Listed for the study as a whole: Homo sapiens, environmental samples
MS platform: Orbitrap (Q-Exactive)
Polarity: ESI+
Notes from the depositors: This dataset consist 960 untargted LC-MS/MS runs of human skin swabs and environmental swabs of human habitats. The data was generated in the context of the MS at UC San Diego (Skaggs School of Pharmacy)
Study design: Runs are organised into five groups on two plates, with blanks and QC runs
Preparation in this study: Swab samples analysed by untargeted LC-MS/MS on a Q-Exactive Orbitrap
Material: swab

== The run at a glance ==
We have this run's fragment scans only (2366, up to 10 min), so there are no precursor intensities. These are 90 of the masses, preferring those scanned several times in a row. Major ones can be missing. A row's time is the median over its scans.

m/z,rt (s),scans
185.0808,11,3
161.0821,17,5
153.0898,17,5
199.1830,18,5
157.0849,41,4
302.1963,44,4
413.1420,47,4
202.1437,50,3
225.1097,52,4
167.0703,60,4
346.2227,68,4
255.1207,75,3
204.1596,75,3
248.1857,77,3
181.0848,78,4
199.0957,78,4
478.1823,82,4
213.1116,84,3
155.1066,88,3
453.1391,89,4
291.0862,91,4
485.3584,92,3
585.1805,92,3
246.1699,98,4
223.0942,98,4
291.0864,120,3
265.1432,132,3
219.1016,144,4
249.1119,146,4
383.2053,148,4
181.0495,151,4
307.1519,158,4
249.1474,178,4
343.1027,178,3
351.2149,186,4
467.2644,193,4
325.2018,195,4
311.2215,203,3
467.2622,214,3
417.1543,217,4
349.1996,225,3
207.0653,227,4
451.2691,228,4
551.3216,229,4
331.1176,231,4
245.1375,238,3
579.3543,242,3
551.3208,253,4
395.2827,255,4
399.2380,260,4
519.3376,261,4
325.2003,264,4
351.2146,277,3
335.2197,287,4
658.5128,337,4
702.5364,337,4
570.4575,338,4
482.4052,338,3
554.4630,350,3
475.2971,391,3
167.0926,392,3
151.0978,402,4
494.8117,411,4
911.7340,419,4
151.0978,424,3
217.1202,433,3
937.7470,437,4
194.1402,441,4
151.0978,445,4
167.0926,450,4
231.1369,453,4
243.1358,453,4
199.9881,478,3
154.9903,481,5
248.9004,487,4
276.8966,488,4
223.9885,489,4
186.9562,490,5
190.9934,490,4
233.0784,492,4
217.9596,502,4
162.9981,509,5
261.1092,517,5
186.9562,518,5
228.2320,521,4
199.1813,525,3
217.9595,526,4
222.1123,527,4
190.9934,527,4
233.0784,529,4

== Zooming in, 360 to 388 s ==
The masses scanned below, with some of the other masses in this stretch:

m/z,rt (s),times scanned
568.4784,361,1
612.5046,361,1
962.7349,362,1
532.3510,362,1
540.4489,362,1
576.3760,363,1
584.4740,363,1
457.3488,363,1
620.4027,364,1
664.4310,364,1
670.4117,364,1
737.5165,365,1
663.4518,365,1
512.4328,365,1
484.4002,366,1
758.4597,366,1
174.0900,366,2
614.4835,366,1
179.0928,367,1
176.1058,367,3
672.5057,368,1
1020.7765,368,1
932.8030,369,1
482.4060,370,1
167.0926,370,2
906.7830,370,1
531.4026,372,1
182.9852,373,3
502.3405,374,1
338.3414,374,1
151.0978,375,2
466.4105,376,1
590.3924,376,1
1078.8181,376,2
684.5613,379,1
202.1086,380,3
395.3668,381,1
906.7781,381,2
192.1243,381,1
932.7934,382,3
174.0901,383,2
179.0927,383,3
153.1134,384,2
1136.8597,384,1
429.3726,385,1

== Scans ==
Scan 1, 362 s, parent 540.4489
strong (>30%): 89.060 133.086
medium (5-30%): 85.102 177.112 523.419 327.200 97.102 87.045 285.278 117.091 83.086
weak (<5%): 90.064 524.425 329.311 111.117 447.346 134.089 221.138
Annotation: Tentatively CCCCCCCCCCCCCCOCCOCCOCCOCCOCCOCCOCCO or a related isomer (C28H58O8, [M+NH4]+). Class: Organooxygen compounds.
Peak formulas, by exact mass: 523.419 C28H59O8+; 327.200 C14H31O8+; 285.278 C18H37O2+; 117.091 C6H13O2+; 97.102 C7H13+; 87.045 C4H7O2+; 85.102 C6H13+; 83.086 C6H11+

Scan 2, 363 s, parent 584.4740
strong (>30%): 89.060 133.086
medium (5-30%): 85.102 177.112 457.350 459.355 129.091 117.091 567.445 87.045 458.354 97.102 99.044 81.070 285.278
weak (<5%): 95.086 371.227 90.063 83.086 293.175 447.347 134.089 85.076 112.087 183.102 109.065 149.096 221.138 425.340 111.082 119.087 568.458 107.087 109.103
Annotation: Ion C30H66NO9+, likely [M+NH4]+ of C30H62O9; structure open. Class: Organooxygen compounds. This scan alone may not settle the call.
Ranked candidates for C30H62O9 [M+NH4]+: CCCCCCCCCCCCCCOCCOCCOCCOCCOCCOCCOCCOCCO 42%; none of these 58%
Peak formulas, by exact mass: 567.445 C30H63O9+; 371.227 C16H35O9+; 293.175 C17H25O4+; 285.278 C18H37O2+; 177.112 C8H17O4+; 133.086 C6H13O3+; 129.091 C7H13O2+; 117.091 C6H13O2+; 99.044 C5H7O2+; 97.102 C7H13+; 95.086 C7H11+; 89.060 C4H9O2+; 87.045 C4H7O2+; 85.102 C6H13+; 83.086 C6H11+; 81.070 C6H9+

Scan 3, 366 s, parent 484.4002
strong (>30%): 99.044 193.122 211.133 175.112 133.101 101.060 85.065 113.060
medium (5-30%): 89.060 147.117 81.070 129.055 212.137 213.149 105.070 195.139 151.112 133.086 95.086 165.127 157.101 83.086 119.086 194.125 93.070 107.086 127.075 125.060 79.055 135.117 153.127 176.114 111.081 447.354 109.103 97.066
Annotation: Ion C28H54NO5+, likely [M+NH4]+ of C28H50O5; structure open.
Peak formulas, by exact mass: 213.149 C12H21O3+; 211.133 C12H19O3+; 195.139 C12H19O2+; 193.122 C12H17O2+; 175.112 C12H15O+; 165.127 C11H17O+; 157.101 C12H13+; 153.127 C10H17O+; 151.112 C10H15O+; 147.117 C11H15+; 135.117 C10H15+; 133.101 C10H13+; 129.055 C6H9O3+; 127.075 C7H11O2+; 125.060 C7H9O2+; 119.086 C9H11+; 113.060 C6H9O2+; 111.081 C7H11O+; 107.086 C8H11+; 105.070 C8H9+; 101.060 C5H9O2+; 99.044 C5H7O2+; 95.086 C7H11+; 93.070 C7H9+; 85.065 C5H9O+; 83.086 C6H11+; 81.070 C6H9+; 79.055 C6H7+

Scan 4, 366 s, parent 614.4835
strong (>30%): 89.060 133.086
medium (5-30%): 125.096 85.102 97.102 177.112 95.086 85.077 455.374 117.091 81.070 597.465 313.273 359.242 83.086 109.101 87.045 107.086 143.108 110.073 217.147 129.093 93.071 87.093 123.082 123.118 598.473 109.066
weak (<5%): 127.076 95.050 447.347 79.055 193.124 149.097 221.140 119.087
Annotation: Ion C31H68NO10+, likely [M+NH4]+ of C31H64O10; structure open. Class: Organooxygen compounds.
Ranked candidates for C31H64O10 [M+NH4]+: CCCCCCCCCCCCCOCCOCCOCCOCCOCCOCCOCCOCCOCCO 42%; CC(C)CCCCCCCCCCOCCOCCOCCOCCOCCOCCOCCOCCOCCO 11%; none of these 47%
Peak formulas, by exact mass: 313.273 C19H37O3+; 177.112 C8H17O4+; 133.086 C6H13O3+; 127.076 C7H11O2+; 117.091 C6H13O2+; 109.101 C8H13+; 107.086 C8H11+; 97.102 C7H13+; 95.086 C7H11+; 95.050 C6H7O+; 89.060 C4H9O2+; 87.045 C4H7O2+; 85.102 C6H13+; 83.086 C6H11+; 81.070 C6H9+

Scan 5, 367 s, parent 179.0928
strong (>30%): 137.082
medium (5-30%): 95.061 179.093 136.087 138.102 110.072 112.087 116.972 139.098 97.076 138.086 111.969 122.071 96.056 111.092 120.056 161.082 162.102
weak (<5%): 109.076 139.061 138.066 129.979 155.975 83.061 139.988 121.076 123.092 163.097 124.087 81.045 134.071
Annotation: Ion C8H11N4O+, likely [M+H]+ of C8H10N4O; structure open.
Peak formulas, by exact mass: 179.093 precursor; 161.082 C8H9N4+; 139.061 C5H7N4O+; 137.082 C6H9N4+; 136.087 C7H10N3+; 122.071 C6H8N3+; 120.056 C6H6N3+; 112.087 C5H10N3+; 111.092 C6H11N2+; 110.072 C5H8N3+; 109.076 C6H9N2+; 97.076 C5H9N2+; 96.056 C4H6N3+; 95.061 C5H7N2+

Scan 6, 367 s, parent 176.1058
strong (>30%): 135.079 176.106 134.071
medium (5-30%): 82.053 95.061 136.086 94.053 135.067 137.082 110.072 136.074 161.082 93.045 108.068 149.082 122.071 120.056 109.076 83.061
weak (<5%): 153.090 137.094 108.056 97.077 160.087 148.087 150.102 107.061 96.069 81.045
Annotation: Small ions: 136.086 C7H10N3+, 134.071 C7H8N3+, 120.056 C6H6N3+, 109.076 C6H9N2+. Formula: undetermined. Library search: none.

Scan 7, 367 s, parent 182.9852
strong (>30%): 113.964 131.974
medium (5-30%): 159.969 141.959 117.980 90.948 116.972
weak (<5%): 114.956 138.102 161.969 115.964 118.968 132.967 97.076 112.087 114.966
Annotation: Likely inorganic or metal-containing ion.

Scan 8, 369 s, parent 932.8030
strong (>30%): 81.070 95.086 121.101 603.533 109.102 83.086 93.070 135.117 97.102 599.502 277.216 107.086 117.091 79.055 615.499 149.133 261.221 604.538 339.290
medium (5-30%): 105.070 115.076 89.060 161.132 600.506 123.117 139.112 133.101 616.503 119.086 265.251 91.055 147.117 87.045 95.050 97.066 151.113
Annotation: Small ions: 161.132 C12H17+, 149.133 C11H17+, 147.117 C11H15+, 135.117 C10H15+, 133.101 C10H13+, 123.117 C9H15+, 119.086 C9H11+, 117.091 C6H13O2+, 115.076 C6H11O2+, 109.102 C8H13+, 107.086 C8H11+, 105.070 C8H9+, 97.102 C7H13+, 95.086 C7H11+, 93.070 C7H9+, 91.055 C7H7+, 89.060 C4H9O2+, 83.086 C6H11+, 81.070 C6H9+, 79.055 C6H7+. Commonly read as 91.055 (benzyl or tropylium), 89.060 (polyethylene glycol unit), though other structures fit. Formula: undetermined. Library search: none.

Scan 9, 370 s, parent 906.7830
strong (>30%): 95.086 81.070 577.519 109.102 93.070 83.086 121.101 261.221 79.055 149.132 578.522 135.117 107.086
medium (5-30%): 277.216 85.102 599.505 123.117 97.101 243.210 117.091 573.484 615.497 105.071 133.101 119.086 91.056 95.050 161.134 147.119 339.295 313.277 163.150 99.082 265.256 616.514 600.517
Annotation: Small ions: 149.132 C11H17+, 135.117 C10H15+, 133.101 C10H13+, 123.117 C9H15+, 119.086 C9H11+, 117.091 C6H13O2+, 109.102 C8H13+, 107.086 C8H11+, 97.101 C7H13+, 95.086 C7H11+, 93.070 C7H9+, 85.102 C6H13+, 83.086 C6H11+, 81.070 C6H9+, 79.055 C6H7+. Formula: undetermined. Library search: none.

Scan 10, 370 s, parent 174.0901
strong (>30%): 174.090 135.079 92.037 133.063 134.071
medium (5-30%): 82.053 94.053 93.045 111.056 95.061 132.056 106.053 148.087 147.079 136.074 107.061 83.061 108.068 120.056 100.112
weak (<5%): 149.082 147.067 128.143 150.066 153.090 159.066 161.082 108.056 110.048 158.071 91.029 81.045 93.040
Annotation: Precursor loses HCN to 147.079. Small ions: 132.056 C7H6N3+, 120.056 C6H6N3+, 107.061 C6H7N2+. Formula: undetermined. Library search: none.

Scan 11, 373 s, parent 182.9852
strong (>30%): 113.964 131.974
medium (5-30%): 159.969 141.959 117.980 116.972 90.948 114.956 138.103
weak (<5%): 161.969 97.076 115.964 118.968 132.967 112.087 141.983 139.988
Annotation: Likely inorganic or metal-containing ion.

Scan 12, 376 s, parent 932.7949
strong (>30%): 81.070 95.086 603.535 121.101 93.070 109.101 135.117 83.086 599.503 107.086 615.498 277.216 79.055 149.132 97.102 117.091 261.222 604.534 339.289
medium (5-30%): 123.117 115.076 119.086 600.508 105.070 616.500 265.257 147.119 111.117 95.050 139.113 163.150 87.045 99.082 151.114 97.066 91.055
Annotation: Best ion formula, uncertain: C57H106NO8+.
Peak formulas, by exact mass: 615.498 C39H67O5+; 604.534 C38H70NO4+; 603.535 C39H71O4+; 599.503 C39H67O4+; 339.289 C21H39O3+; 277.216 C18H29O2+; 261.222 C18H29O+; 149.132 C11H17+; 135.117 C10H15+; 123.117 C9H15+; 119.086 C9H11+; 117.091 C6H13O2+; 115.076 C6H11O2+; 111.117 C8H15+; 109.101 C8H13+; 107.086 C8H11+; 105.070 C8H9+; 97.102 C7H13+; 95.086 C7H11+; 95.050 C6H7O+; 93.070 C7H9+; 83.086 C6H11+; 81.070 C6H9+; 79.055 C6H7+

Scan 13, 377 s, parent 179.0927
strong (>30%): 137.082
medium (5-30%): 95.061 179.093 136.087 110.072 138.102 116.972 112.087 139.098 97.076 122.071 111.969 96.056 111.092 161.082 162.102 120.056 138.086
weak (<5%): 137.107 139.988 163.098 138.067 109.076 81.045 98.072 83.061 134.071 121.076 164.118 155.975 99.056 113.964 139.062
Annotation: Ion C8H11N4O+, likely [M+H]+ of C8H10N4O; structure open.
Peak formulas, by exact mass: 179.093 precursor; 161.082 C8H9N4+; 138.067 C6H8N3O+; 137.082 C6H9N4+; 136.087 C7H10N3+; 134.071 C7H8N3+; 122.071 C6H8N3+; 120.056 C6H6N3+; 112.087 C5H10N3+; 111.092 C6H11N2+; 110.072 C5H8N3+; 109.076 C6H9N2+; 98.072 C4H8N3+; 97.076 C5H9N2+; 96.056 C4H6N3+; 95.061 C5H7N2+; 83.061 C4H7N2+; 81.045 C4H5N2+

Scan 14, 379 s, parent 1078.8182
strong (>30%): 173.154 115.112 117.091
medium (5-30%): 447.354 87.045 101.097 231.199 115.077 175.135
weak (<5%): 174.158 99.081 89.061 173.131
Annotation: Small ions: 117.091 C6H13O2+, 115.112 C7H15O+. Formula: undetermined. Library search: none.

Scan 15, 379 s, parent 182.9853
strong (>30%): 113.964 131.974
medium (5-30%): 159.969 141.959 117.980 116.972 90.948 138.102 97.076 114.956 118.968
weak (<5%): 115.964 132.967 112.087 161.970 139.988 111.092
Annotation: Likely inorganic or metal-containing ion.

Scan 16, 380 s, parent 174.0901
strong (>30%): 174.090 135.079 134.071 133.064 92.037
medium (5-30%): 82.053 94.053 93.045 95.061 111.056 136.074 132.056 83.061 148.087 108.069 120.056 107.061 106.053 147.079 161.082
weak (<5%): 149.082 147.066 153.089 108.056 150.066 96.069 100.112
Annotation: Small ions: 134.071 C7H8N3+, 132.056 C7H6N3+, 107.061 C6H7N2+. Formula: undetermined. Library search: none.

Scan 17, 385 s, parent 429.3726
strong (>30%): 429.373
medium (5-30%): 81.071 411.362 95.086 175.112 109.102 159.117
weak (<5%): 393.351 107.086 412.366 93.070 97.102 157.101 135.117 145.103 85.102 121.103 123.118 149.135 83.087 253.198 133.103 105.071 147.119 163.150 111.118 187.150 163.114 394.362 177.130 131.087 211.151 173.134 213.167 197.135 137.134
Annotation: Ion C29H49O2+, likely [M+H]+ of C29H48O2; structure open. Class: Steroids and steroid derivatives.
Ranked candidates for C29H48O2 [M+H]+: CCC(CCC(C)C1CCC2C3C(=O)C=C4CC(O)CCC4(C)C3CCC12C)C(C)C 46%; Stigmastane-3,6-dione, CCC(CCC(C)C1CCC2C3CC(=O)C4CC(=O)CCC4(C)C3CCC12C)C(C)C 8%; CCC(CCC(C)C1CCC2C3C(C=O)=C4CC(O)CCC4(C)C3CCC12C)C(C)C 4%; CCC(CCC(C)C1CCC2C3C(=O)C(=O)C4CCCCC4(C)C3CCC12C)C(C)C 3%; none of these 39%
Peak formulas, by exact mass: 429.373 precursor; 411.362 C29H47O+; 394.362 C29H46+•; 393.351 C29H45+; 175.112 C12H15O+; 159.117 C12H15+; 157.101 C12H13+; 135.117 C10H15+; 109.102 C8H13+; 107.086 C8H11+; 97.102 C7H13+; 95.086 C7H11+; 93.070 C7H9+; 85.102 C6H13+; 81.071 C6H9+

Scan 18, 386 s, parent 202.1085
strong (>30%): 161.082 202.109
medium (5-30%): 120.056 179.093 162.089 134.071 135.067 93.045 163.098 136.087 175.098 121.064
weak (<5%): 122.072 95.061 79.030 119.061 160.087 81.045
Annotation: Composition C10H12N5+; not identified further.
Peak formulas, by exact mass: 202.109 precursor; 175.098 C9H11N4+; 163.098 C8H11N4+; 161.082 C8H9N4+; 136.087 C7H10N3+; 134.071 C7H8N3+; 122.072 C6H8N3+; 120.056 C6H6N3+; 95.061 C5H7N2+; 93.045 C5H5N2+; 79.030 C4H3N2+

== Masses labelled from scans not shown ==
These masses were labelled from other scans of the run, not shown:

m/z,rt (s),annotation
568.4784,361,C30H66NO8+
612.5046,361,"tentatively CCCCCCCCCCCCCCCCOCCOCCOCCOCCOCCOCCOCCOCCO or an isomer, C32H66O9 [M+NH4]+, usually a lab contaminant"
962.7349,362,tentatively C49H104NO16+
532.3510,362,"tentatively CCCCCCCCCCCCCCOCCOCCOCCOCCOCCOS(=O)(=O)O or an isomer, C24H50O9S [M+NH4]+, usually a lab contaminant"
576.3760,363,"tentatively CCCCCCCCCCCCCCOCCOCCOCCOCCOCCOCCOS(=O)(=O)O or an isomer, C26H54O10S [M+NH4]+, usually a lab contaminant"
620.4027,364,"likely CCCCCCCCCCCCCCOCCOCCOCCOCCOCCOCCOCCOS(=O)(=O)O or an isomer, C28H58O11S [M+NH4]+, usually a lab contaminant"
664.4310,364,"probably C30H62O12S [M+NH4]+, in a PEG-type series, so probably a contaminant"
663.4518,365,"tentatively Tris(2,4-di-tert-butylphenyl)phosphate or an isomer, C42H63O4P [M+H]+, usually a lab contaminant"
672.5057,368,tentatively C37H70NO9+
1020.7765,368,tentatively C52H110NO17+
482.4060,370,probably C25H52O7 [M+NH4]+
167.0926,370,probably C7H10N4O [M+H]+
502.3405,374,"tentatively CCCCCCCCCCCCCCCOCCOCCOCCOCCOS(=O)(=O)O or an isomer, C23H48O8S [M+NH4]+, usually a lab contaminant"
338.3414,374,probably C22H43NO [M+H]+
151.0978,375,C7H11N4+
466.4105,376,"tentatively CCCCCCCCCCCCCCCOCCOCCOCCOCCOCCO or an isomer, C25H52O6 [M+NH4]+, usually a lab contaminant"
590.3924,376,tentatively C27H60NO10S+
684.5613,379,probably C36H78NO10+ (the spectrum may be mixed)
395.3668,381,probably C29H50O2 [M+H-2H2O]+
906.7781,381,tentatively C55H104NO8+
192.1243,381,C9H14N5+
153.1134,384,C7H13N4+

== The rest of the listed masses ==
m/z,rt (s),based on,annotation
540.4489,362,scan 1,"tentatively CCCCCCCCCCCCCCOCCOCCOCCOCCOCCOCCOCCO or an isomer, C28H58O8 [M+NH4]+, usually a lab contaminant"
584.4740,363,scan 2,"probably C30H62O9 [M+NH4]+, in a PEG-type series, so probably a contaminant"
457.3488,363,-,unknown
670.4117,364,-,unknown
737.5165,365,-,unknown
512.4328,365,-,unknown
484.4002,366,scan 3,probably C28H50O5 [M+NH4]+
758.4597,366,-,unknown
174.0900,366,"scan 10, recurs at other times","unknown (perhaps background, or a peak's tail)"
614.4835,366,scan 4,probably C31H64O10 [M+NH4]+
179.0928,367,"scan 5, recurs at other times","probably C8H10N4O [M+H]+ (perhaps background, or a peak's tail)"
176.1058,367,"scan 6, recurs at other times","unknown (perhaps background, or a peak's tail)"
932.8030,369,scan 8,unknown
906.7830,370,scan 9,unknown
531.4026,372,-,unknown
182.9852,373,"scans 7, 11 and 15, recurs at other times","probably an inorganic or metal-containing ion (perhaps background, or a peak's tail)"
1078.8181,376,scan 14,unknown
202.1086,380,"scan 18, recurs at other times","C10H12N5+ (perhaps background, or a peak's tail)"
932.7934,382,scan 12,tentatively C57H106NO8+
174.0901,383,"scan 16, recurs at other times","unknown (perhaps background, or a peak's tail)"
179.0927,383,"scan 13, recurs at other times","probably C8H10N4O [M+H]+ (perhaps background, or a peak's tail)"
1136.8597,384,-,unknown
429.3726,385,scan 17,probably C29H48O2 [M+H]+